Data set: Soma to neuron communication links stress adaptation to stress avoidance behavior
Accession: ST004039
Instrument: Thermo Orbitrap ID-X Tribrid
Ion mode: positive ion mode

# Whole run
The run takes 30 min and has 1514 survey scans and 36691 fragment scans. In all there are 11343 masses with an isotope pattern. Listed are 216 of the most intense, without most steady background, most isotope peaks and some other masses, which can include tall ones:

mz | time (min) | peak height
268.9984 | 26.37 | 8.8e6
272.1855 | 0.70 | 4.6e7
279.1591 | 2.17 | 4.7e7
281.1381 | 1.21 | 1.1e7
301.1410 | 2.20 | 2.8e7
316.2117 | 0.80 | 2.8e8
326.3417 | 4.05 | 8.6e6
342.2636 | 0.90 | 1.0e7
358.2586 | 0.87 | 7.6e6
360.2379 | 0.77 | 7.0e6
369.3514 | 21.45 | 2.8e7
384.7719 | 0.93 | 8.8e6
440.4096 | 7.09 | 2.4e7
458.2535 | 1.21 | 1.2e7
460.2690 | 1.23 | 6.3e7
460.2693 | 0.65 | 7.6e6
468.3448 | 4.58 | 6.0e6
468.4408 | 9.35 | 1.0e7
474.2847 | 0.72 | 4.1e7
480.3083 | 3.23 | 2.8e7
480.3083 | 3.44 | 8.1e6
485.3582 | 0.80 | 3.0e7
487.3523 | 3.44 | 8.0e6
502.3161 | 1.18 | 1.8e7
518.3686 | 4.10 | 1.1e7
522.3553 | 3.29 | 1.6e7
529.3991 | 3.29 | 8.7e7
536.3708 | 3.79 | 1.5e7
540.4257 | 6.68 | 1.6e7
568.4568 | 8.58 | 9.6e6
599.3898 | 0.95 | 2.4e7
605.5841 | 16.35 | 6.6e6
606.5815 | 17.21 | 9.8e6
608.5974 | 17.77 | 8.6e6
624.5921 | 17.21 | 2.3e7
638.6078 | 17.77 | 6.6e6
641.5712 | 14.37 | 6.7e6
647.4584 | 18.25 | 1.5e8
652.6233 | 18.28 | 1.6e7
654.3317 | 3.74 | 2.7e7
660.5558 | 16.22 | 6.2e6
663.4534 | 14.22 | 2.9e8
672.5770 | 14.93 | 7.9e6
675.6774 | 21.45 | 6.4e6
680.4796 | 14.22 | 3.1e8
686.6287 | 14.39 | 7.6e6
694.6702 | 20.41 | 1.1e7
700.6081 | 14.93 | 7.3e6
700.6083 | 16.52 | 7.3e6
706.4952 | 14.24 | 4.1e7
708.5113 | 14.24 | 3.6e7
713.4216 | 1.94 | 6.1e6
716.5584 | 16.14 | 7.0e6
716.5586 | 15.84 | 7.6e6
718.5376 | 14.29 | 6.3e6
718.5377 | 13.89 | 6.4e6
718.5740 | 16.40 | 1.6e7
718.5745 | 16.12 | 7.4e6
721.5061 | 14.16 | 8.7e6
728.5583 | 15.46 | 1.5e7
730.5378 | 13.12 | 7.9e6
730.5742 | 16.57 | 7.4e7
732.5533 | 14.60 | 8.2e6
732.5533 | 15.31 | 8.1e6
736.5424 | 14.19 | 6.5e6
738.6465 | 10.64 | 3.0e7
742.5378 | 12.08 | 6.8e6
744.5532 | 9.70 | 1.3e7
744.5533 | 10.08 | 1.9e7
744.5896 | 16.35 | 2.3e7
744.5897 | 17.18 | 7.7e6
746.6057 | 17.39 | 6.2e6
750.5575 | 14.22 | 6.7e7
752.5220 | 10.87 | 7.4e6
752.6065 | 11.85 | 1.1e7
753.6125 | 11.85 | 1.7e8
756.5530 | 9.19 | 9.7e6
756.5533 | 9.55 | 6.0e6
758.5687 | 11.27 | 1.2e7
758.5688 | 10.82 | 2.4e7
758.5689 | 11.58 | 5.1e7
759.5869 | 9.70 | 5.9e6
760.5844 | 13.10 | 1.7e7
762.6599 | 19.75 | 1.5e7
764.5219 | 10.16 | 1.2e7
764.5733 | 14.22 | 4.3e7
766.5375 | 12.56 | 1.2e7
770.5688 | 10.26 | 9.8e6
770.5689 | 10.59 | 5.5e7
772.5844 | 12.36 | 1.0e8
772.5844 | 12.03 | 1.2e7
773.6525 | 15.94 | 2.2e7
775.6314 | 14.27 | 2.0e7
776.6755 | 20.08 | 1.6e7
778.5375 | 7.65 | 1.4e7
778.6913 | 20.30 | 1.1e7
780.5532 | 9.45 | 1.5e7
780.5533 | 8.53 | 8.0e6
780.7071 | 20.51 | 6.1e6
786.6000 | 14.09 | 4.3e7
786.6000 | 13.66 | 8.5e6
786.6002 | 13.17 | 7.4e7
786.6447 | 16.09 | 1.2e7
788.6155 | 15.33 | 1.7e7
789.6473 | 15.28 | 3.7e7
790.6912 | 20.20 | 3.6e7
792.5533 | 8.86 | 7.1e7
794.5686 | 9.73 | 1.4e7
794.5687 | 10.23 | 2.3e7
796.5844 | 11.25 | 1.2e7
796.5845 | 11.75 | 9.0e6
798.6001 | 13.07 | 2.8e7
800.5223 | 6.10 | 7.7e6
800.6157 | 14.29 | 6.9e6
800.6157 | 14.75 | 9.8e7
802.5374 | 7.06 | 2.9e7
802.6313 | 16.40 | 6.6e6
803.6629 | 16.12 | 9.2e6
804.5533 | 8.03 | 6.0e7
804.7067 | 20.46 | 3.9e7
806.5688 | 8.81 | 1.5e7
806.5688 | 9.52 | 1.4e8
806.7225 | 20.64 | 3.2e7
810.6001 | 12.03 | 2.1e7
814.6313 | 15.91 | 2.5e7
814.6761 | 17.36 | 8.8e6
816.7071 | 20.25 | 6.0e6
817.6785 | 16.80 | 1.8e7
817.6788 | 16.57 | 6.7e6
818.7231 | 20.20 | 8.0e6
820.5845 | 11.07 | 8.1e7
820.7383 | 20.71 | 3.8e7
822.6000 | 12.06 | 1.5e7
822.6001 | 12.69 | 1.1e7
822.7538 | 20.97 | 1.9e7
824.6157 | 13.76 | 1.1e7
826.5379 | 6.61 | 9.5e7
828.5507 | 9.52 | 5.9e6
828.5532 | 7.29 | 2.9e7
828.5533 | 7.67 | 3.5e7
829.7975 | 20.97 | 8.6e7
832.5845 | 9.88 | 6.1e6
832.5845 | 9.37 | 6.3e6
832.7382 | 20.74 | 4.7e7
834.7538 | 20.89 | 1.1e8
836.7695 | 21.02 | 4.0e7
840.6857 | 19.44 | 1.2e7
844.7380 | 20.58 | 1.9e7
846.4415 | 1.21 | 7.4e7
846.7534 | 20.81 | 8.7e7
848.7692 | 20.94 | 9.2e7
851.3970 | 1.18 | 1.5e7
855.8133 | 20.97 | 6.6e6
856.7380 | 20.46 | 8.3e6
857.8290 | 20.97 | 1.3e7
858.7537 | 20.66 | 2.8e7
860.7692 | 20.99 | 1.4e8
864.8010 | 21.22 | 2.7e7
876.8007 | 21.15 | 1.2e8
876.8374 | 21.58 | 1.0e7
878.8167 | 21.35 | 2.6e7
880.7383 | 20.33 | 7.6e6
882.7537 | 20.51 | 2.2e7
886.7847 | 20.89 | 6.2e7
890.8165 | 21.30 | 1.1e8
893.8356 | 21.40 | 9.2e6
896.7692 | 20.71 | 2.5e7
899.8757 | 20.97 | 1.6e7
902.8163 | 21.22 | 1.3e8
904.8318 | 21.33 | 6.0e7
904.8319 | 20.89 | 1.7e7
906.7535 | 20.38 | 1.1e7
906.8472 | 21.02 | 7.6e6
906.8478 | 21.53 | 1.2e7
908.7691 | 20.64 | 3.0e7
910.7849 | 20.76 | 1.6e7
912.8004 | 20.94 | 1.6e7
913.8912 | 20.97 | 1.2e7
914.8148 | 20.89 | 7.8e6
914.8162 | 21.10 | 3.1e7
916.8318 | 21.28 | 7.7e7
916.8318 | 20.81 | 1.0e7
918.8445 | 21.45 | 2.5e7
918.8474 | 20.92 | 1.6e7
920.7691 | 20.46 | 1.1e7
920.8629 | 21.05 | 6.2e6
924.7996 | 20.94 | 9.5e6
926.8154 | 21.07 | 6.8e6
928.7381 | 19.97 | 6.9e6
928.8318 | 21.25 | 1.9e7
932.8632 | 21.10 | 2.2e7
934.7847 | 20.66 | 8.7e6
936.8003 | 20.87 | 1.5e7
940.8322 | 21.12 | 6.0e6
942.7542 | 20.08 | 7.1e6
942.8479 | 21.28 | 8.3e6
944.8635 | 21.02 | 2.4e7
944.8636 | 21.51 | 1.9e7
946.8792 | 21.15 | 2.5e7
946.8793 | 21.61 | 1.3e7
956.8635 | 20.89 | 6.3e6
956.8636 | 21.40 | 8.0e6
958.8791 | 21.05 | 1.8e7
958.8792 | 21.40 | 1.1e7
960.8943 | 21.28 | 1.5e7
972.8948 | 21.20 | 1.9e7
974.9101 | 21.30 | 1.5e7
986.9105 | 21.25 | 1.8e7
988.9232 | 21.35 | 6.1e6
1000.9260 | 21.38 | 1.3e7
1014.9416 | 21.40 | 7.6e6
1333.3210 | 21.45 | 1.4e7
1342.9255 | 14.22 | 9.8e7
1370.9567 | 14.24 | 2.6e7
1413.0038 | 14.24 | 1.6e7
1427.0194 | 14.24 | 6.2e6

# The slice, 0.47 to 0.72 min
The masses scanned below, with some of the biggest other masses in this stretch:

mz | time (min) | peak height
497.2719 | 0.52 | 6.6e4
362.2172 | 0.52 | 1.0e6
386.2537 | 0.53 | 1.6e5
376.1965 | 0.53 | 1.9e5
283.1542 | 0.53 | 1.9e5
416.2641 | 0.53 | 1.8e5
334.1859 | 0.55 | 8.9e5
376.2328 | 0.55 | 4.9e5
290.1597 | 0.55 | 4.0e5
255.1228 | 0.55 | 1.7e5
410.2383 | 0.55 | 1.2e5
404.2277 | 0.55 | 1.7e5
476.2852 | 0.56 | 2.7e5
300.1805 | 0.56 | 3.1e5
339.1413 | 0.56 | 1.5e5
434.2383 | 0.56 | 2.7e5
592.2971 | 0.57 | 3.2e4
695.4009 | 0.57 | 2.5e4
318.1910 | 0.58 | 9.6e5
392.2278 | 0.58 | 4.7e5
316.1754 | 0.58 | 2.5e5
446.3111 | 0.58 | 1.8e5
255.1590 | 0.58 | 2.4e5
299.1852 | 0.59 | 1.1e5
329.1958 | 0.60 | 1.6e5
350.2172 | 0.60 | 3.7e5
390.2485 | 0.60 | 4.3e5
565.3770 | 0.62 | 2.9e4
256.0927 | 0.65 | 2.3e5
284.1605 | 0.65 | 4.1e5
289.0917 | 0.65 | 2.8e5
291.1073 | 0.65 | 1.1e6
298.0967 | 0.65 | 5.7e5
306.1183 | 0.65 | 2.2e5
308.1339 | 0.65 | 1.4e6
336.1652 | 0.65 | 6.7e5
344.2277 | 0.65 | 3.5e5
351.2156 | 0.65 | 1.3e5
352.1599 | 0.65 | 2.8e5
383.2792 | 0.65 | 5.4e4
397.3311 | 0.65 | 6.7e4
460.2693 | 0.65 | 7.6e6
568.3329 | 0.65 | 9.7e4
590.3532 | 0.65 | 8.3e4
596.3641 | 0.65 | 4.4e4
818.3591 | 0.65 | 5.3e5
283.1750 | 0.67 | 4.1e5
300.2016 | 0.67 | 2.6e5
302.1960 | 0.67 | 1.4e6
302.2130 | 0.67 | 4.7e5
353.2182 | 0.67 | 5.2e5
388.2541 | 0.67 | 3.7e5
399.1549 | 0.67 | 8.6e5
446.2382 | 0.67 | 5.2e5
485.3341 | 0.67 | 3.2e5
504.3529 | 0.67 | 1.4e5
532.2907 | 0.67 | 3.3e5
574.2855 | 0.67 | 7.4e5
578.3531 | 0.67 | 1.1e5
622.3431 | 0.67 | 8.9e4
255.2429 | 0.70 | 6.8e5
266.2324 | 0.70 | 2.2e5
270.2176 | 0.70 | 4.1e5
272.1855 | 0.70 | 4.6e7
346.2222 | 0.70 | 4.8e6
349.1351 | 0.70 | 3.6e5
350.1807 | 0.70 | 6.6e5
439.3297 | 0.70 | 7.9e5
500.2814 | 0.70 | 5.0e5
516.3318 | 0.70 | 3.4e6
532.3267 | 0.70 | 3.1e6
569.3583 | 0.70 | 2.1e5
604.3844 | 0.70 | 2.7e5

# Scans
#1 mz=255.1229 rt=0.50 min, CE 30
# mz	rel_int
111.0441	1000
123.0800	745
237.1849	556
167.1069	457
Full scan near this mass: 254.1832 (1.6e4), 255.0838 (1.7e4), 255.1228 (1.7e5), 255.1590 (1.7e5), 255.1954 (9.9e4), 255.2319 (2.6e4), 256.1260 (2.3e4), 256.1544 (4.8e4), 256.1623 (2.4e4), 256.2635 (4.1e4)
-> Best ion formula, uncertain: C13H19O5+. This ion alone may not settle the call. The spectrum may be mixed.
Annotated peaks:
  111.0441 C6H7O2+
  123.0800 C8H11O+
  167.1069 C10H15O2+ (loss of C3H4O3)

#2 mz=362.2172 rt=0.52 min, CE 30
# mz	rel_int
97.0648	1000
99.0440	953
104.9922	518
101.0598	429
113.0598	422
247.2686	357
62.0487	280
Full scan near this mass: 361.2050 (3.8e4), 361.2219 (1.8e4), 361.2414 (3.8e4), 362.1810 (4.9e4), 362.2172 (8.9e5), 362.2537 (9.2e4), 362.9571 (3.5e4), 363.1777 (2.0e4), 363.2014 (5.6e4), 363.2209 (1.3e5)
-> The ion is C17H32NO7+.
Candidates for C17H28O7 [M+NH4]+, with the chance of each:
  [6-oxo-6-(2-prop-2-enoyloxyethoxy)hexyl] 6-hydroxyhexanoate, C=CC(=O)OCCOC(=O)CCCCCOC(=O)CCCCCO (0.11)
  C=CC(=O)OCCCOC(C1COC(C)(C)O1)C1COC(C)(C)O1 (0.04)
  something else (0.85)
Annotated peaks:
  97.0648 C6H9O+
  99.0440 C5H7O2+
  101.0598 C5H9O2+
  113.0598 C6H9O2+

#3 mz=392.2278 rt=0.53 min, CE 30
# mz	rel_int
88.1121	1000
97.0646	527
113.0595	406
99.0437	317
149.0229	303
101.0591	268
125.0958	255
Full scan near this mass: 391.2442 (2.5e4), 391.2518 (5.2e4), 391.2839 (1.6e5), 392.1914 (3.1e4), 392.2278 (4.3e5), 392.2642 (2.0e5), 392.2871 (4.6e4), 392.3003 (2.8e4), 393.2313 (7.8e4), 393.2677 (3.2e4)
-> Best ion formula, uncertain: C18H34NO8+.
Annotated peaks:
  88.1121 C5H14N+
  97.0646 C6H9O+
  99.0437 C5H7O2+
  101.0591 C5H9O2+
  113.0595 C6H9O2+
  125.0958 C8H13O+
  149.0229 C8H5O3+

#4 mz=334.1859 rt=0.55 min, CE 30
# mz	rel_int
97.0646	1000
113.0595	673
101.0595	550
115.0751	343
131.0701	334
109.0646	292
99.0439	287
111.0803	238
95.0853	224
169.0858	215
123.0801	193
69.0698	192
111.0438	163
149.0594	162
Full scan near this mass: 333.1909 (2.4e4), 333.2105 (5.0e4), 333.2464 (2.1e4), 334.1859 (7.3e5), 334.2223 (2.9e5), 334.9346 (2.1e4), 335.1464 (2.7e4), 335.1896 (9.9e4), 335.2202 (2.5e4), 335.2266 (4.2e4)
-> The ion is C15H28NO7+.
Annotated peaks:
  69.0698 C5H9+
  95.0853 C7H11+
  97.0646 C6H9O+
  99.0439 C5H7O2+
  101.0595 C5H9O2+
  109.0646 C7H9O+
  111.0438 C6H7O2+
  111.0803 C7H11O+
  113.0595 C6H9O2+
  115.0751 C6H11O2+
  123.0801 C8H11O+
  131.0701 C6H11O3+
  149.0594 C9H9O2+
  169.0858 C9H13O3+

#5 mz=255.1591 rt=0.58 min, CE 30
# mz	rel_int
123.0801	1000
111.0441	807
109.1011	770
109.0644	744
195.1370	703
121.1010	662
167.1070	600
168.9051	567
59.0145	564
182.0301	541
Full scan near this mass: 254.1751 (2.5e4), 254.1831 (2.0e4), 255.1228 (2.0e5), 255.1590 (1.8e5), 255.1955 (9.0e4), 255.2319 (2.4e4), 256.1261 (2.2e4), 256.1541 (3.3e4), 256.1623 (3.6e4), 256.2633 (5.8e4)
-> Best ion formula, uncertain: C14H23O4+. The spectrum may be mixed.
Candidates for C14H22O4 [M+H]+, with the chance of each:
  CCOC(=O)C(C)=C1CC(COC(C)=O)C1(C)C (0.04)
  COC(=O)C1C(CC(C)(C(C)=O)C(C)=O)C1(C)C (0.03)
  CC(C)C(=O)OC1CC2(O)C(=O)CC1(C)C2(C)C (in silico) (0.03)
  something else (0.90)
Annotated peaks:
  109.0644 C7H9O+
  109.1011 C8H13+
  111.0441 C6H7O2+
  121.1010 C9H13+
  123.0801 C8H11O+
  167.1070 C10H15O2+ (loss of C4H8O2)
  195.1370 C12H19O2+ (loss of C2H4O2)

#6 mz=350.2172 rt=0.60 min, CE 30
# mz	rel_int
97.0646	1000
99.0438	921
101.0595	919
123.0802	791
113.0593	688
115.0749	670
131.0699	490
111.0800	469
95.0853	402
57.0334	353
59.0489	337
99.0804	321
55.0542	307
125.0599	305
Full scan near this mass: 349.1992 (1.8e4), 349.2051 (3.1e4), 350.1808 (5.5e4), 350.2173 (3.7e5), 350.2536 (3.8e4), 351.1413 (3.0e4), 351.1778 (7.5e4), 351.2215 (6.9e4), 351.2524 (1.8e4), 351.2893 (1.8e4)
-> The ion is C16H32NO7+.
Annotated peaks:
  55.0542 C4H7+
  57.0334 C3H5O+
  59.0489 C3H7O+
  95.0853 C7H11+
  97.0646 C6H9O+
  99.0438 C5H7O2+
  99.0804 C6H11O+
  101.0595 C5H9O2+
  111.0800 C7H11O+
  113.0593 C6H9O2+
  115.0749 C6H11O2+
  123.0802 C8H11O+
  125.0599 C7H9O2+
  131.0699 C6H11O3+

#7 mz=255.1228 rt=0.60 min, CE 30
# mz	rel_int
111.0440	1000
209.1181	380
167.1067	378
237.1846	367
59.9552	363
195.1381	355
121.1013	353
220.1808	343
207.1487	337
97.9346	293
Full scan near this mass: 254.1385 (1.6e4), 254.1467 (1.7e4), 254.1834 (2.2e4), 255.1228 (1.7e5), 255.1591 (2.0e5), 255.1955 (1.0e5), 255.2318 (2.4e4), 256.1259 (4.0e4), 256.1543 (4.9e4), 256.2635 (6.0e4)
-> Best ion formula, uncertain: C13H19O5+. This ion alone may not settle the call. The spectrum may be mixed.
Annotated peaks:
  111.0440 C6H7O2+
  121.1013 C9H13+
  167.1067 C10H15O2+ (loss of C3H4O3)

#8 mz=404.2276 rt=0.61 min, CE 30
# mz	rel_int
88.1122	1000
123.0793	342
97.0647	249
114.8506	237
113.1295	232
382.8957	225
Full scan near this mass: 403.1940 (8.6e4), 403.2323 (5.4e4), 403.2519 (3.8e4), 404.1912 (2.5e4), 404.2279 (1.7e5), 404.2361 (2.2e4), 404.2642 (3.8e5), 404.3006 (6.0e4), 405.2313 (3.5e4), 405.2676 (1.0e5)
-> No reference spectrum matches. Formula: undetermined. Small ions: 97.0647 C6H9O+, 88.1122 C5H14N+. The spectrum may be mixed.

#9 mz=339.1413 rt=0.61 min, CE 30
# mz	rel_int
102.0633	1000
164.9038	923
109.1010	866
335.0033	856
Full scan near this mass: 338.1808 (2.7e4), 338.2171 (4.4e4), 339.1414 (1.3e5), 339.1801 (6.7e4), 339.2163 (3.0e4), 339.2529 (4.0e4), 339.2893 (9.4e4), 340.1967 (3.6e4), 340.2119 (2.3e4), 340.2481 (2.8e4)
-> The ion is C15H24NaO7+. This ion alone may not settle the call. Much of the strong signal is not assigned to this ion. The spectrum may be mixed.

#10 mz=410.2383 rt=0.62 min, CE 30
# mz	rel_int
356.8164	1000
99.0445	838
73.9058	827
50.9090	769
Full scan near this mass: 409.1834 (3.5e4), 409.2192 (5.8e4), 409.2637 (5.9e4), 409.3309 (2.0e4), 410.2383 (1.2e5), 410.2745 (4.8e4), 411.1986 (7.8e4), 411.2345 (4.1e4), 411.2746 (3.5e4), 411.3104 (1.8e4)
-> Best ion formula, uncertain: C18H36NO9+. This ion alone may not settle the call. Much of the strong signal is not assigned to this ion.

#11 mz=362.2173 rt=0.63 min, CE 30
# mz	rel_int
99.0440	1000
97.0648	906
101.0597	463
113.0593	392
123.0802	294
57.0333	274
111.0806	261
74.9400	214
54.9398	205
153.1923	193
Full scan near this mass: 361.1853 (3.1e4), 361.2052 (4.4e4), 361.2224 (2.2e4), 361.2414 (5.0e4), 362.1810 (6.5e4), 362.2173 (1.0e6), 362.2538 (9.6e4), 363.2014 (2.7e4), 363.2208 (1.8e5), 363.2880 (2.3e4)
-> The ion is C17H32NO7+.
Annotated peaks:
  57.0333 C3H5O+
  97.0648 C6H9O+
  99.0440 C5H7O2+
  101.0597 C5H9O2+
  111.0806 C7H11O+
  113.0593 C6H9O2+
  123.0802 C8H11O+

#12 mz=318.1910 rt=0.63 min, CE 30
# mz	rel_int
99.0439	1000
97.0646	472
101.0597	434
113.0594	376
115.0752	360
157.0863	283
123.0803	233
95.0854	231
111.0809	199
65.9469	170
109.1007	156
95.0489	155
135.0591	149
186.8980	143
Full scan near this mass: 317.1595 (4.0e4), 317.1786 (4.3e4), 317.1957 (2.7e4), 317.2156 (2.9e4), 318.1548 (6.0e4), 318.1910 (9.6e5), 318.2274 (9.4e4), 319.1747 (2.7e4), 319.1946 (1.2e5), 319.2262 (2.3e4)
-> Best ion formula, uncertain: C15H28NO6+.
Annotated peaks:
  95.0489 C6H7O+
  95.0854 C7H11+
  97.0646 C6H9O+
  99.0439 C5H7O2+
  101.0597 C5H9O2+
  109.1007 C8H13+
  111.0809 C7H11O+
  113.0594 C6H9O2+
  115.0752 C6H11O2+
  123.0803 C8H11O+
  157.0863 C8H13O3+

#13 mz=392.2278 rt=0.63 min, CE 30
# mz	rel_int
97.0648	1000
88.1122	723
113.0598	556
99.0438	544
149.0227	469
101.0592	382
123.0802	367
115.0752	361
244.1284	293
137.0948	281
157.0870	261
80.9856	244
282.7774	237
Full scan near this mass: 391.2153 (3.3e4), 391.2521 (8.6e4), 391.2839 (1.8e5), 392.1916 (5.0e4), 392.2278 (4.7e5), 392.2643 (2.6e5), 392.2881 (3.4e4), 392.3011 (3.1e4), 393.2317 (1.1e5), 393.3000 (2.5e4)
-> The ion is C18H34NO8+. This scan alone may not settle the call.
Annotated peaks:
  97.0648 C6H9O+
  99.0438 C5H7O2+
  101.0592 C5H9O2+
  113.0598 C6H9O2+
  115.0752 C6H11O2+
  123.0802 C8H11O+
  149.0227 C8H5O3+

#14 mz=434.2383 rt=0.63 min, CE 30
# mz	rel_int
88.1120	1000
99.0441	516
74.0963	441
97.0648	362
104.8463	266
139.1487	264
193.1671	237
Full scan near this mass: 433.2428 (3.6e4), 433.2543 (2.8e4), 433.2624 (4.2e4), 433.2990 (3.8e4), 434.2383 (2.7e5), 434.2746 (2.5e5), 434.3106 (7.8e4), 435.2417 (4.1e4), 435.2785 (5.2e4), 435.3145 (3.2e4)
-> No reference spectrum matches. Formula candidates: C20H36NO9+, score 0.68. Assuming C20H36NO9+: peaks explained: 139.1487 C10H19+, 99.0441 C5H7O2+, 97.0648 C6H9O+. The spectrum may be mixed.

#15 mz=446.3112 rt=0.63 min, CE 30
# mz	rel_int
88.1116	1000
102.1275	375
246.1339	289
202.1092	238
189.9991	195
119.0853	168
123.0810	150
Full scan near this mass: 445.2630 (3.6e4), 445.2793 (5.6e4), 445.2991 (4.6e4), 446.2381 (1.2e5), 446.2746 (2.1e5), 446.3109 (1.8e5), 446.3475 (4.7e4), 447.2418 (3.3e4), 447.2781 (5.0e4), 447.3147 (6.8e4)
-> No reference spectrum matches. Formula: undetermined. Small ions: 119.0853 C9H11+, 102.1275 C6H16N+, 88.1116 C5H14N+. The spectrum may be mixed.

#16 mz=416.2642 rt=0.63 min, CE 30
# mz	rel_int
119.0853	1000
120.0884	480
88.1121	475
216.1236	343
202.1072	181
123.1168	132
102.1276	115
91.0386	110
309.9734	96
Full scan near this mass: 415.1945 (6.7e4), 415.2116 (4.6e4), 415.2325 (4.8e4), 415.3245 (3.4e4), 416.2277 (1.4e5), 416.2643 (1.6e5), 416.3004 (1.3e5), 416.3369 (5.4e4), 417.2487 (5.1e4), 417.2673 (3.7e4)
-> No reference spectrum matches. Formula: undetermined. Small ions: 123.1168 C9H15+, 119.0853 C9H11+, 102.1276 C6H16N+, 91.0386 C3H7O3+, 88.1121 C5H14N+. The spectrum may be mixed.

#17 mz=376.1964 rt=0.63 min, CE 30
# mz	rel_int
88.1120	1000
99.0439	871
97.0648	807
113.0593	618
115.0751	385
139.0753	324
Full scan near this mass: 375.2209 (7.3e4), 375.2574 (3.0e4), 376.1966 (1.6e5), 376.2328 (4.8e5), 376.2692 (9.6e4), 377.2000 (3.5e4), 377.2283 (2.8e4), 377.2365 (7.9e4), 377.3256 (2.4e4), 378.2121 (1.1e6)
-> Best ion formula, uncertain: C17H30NO8+. The spectrum may be mixed.
Annotated peaks:
  97.0648 C6H9O+
  99.0439 C5H7O2+
  113.0593 C6H9O2+
  115.0751 C6H11O2+
  139.0753 C8H11O2+

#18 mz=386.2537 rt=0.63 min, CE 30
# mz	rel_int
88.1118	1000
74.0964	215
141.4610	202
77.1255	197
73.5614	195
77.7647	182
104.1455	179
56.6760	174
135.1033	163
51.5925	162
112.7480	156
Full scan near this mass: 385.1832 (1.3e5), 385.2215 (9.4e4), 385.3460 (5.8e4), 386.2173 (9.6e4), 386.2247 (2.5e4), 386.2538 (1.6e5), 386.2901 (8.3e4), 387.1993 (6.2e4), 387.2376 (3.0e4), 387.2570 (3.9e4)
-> Best ion formula, uncertain: C20H36NO6+. This scan alone may not settle the call. Much of the strong signal is not assigned to this ion. The spectrum may be mixed.

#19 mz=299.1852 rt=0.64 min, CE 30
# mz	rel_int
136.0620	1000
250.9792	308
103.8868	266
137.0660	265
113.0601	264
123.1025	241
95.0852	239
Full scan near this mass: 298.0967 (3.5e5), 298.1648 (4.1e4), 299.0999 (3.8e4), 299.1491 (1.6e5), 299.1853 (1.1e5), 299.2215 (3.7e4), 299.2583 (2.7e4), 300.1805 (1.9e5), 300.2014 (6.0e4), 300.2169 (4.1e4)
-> Best ion formula, uncertain: C16H27O5+. This ion alone may not settle the call. Much of the strong signal is not assigned to this ion. The spectrum may be mixed.

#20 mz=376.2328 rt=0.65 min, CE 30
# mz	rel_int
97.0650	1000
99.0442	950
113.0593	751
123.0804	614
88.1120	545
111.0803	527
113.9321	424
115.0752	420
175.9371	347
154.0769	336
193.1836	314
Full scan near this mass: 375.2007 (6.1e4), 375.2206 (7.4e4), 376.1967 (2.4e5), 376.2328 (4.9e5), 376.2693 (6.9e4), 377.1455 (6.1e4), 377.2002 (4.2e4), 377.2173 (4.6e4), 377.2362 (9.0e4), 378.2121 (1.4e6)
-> Best ion formula, uncertain: C18H34NO7+.
Annotated peaks:
  88.1120 C5H14N+
  97.0650 C6H9O+
  99.0442 C5H7O2+
  111.0803 C7H11O+
  113.0593 C6H9O2+
  115.0752 C6H11O2+
  123.0804 C8H11O+
  154.0769 C12H10+•

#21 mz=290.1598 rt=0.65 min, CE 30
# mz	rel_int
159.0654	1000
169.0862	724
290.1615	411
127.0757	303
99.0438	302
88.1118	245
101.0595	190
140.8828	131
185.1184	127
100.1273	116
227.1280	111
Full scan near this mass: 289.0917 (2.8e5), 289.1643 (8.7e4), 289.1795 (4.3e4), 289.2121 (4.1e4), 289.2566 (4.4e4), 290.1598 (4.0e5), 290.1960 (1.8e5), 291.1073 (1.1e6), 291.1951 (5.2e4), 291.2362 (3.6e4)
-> Best ion formula, uncertain: C13H24NO6+.
Annotated peaks:
  88.1118 C5H14N+
  99.0438 C5H7O2+
  101.0595 C5H9O2+
  127.0757 C7H11O2+
  159.0654 C7H11O4+
  169.0862 C9H13O3+
  227.1280 C12H19O4+ (loss of CH5NO2)
  290.1615 C13H24NO6+ precursor

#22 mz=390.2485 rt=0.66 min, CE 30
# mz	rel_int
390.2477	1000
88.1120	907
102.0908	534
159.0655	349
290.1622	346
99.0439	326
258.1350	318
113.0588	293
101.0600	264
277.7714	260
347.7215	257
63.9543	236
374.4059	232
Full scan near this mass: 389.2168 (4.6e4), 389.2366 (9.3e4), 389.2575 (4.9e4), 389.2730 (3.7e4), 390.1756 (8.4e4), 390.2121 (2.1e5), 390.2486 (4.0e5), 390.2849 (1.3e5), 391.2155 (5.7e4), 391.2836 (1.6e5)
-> Best ion formula, uncertain: C19H36NO7+. This scan alone may not settle the call. The spectrum may be mixed.
Annotated peaks:
  88.1120 C5H14N+
  99.0439 C5H7O2+
  101.0600 C5H9O2+
  102.0908 C5H12NO+
  113.0588 C6H9O2+
  159.0655 C7H11O4+
  390.2477 C19H36NO7+ precursor

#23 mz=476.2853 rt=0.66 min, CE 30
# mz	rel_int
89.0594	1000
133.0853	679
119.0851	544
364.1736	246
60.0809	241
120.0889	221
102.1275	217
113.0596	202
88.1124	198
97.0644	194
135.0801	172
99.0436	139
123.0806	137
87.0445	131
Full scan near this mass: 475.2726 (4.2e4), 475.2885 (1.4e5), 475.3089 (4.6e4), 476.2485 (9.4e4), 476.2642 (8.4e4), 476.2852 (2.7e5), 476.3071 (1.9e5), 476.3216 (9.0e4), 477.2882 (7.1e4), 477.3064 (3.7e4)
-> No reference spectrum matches. Formula candidates: C23H42NO9+, score 0.93. Assuming C23H42NO9+: fragments: 135.0801 C9H11O+, 133.0853 C6H13O3+, 123.0806 C8H11O+, 119.0851 C9H11+, 113.0596 C6H9O2+, 99.0436 C5H7O2+, 97.0644 C6H9O+, 89.0594 C4H9O2+, 87.0445 C4H7O2+. The spectrum may be mixed.

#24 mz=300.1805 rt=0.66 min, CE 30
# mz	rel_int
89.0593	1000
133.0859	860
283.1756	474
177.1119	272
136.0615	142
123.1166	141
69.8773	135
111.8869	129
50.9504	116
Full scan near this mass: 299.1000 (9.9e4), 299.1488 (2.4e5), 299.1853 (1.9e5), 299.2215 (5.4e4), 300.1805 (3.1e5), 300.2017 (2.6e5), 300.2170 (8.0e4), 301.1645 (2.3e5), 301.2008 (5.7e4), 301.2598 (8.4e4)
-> The ion is C15H26NO5+.
Annotated peaks:
  89.0593 C4H9O2+
  123.1166 C9H15+
  133.0859 C6H13O3+
  177.1119 C8H17O4+

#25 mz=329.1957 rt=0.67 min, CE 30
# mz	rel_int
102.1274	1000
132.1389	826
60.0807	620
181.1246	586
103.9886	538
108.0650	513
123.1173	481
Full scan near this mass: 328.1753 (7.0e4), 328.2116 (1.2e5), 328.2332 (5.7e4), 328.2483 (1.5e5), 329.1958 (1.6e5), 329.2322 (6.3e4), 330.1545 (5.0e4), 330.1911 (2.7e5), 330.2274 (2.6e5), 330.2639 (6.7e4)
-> Best ion formula, uncertain: C17H29O6+. This ion alone may not settle the call. Much of the strong signal is not assigned to this ion.

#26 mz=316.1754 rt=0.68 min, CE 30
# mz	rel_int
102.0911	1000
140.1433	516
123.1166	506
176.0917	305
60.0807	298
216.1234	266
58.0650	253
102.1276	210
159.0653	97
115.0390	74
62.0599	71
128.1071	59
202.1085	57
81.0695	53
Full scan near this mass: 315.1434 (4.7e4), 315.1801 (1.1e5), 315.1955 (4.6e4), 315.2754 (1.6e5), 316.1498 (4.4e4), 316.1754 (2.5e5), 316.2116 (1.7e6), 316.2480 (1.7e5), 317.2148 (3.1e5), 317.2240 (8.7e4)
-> Best ion formula, uncertain: C15H26NO6+. The spectrum may be mixed.
Annotated peaks:
  58.0650 C3H8N+
  60.0807 C3H10N+
  62.0599 C2H8NO+
  81.0695 C6H9+
  102.0911 C5H12NO+
  102.1276 C6H16N+
  115.0390 C5H7O3+
  123.1166 C9H15+
  128.1071 C7H14NO+
  140.1433 C9H18N+
  159.0653 C7H11O4+
  176.0917 C7H14NO4+
  216.1234 C10H18NO4+

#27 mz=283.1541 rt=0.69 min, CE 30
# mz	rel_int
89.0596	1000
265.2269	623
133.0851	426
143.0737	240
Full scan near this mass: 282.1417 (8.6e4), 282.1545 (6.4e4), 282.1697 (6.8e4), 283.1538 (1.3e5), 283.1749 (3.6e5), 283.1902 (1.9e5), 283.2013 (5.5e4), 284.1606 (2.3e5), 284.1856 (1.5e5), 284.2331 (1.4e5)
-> Best ion formula, uncertain: C15H23O5+. The spectrum may be mixed.
Annotated peaks:
  89.0596 C4H9O2+
  133.0851 C6H13O3+

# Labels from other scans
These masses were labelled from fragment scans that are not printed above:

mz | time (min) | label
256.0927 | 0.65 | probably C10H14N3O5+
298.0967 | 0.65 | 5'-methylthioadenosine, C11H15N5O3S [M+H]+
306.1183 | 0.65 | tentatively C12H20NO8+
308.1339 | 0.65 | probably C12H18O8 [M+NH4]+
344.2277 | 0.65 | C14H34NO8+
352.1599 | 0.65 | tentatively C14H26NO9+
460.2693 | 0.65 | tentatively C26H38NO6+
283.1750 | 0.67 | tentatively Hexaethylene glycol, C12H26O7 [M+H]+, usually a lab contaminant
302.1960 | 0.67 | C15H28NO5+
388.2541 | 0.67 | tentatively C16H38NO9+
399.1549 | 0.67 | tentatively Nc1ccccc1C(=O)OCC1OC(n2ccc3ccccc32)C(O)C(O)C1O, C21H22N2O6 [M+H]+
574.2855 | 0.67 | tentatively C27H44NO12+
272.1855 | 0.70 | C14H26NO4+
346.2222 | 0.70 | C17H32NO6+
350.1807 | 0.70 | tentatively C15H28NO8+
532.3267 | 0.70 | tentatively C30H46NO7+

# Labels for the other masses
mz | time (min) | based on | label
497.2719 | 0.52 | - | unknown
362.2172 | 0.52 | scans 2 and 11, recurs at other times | C17H32NO7+ (perhaps background, or a peak's tail)
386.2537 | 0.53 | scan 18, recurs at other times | tentatively C20H36NO6+ (the spectrum may be mixed) (perhaps background, or a peak's tail)
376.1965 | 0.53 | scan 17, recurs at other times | tentatively C17H30NO8+ (the spectrum may be mixed) (perhaps background, or a peak's tail)
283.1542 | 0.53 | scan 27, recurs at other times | tentatively C15H23O5+ (the spectrum may be mixed) (perhaps background, or a peak's tail)
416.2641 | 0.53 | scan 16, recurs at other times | unknown (perhaps background, or a peak's tail)
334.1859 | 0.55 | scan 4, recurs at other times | C15H28NO7+ (perhaps background, or a peak's tail)
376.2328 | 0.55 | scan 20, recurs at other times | tentatively C18H34NO7+ (perhaps background, or a peak's tail)
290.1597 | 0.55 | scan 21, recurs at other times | tentatively C13H24NO6+ (perhaps background, or a peak's tail)
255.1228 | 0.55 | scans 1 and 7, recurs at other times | tentatively C13H19O5+ (the spectrum may be mixed) (perhaps background, or a peak's tail)
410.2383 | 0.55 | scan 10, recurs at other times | tentatively C18H36NO9+ (the spectrum may be mixed) (perhaps background, or a peak's tail)
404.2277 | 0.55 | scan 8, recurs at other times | unknown (perhaps background, or a peak's tail)
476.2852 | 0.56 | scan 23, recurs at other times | unknown (perhaps background, or a peak's tail)
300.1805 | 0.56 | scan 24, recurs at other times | C15H26NO5+ (perhaps background, or a peak's tail)
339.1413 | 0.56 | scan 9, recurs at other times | probably C15H24NaO7+ (the spectrum may be mixed) (perhaps background, or a peak's tail)
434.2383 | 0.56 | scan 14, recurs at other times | unknown (perhaps background, or a peak's tail)
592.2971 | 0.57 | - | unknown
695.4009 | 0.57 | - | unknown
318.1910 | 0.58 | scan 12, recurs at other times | tentatively C15H28NO6+ (perhaps background, or a peak's tail)
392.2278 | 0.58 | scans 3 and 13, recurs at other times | tentatively C18H34NO8+ (perhaps background, or a peak's tail)
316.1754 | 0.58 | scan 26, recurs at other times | tentatively C15H26NO6+ (the spectrum may be mixed) (perhaps background, or a peak's tail)
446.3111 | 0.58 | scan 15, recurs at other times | unknown (perhaps background, or a peak's tail)
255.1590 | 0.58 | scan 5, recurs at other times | tentatively C14H23O4+ (the spectrum may be mixed) (perhaps background, or a peak's tail)
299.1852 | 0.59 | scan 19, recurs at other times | tentatively C16H27O5+ (the spectrum may be mixed) (perhaps background, or a peak's tail)
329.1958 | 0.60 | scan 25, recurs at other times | tentatively C17H29O6+ (the spectrum may be mixed) (perhaps background, or a peak's tail)
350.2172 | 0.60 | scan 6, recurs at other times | C16H32NO7+ (perhaps background, or a peak's tail)
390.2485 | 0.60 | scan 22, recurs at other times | tentatively C19H36NO7+ (the spectrum may be mixed) (perhaps background, or a peak's tail)
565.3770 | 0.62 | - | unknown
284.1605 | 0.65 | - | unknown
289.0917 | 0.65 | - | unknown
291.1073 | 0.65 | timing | probably [M+H]+ of the molecule that gives 308.1339 (C12H18O8)
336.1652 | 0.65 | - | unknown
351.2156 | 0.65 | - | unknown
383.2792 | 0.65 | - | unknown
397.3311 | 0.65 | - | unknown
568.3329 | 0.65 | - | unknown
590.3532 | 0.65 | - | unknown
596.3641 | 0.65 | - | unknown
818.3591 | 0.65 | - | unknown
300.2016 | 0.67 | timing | probably [M+NH4]+ of the molecule that gives 283.1750 (tentatively Hexaethylene glycol), usually a lab contaminant
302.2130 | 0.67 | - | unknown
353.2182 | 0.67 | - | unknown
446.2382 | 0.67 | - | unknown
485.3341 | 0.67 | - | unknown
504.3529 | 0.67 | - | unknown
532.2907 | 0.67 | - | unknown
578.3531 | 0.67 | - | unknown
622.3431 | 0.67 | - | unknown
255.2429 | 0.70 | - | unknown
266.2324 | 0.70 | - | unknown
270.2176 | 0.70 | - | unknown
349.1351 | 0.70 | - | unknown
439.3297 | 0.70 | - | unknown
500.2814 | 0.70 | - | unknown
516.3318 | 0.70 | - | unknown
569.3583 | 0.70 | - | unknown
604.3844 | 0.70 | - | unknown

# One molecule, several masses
- At 0.65 min, 2 masses probably come from one molecule, C12H18O8: 308.1339 [M+NH4]+ and 291.1073 [M+H]+.
- At 0.67 min, 2 masses probably come from one molecule, tentatively Hexaethylene glycol (C12H26O7), usually a lab contaminant: 283.1750 [M+H]+ and 300.2016 [M+NH4]+.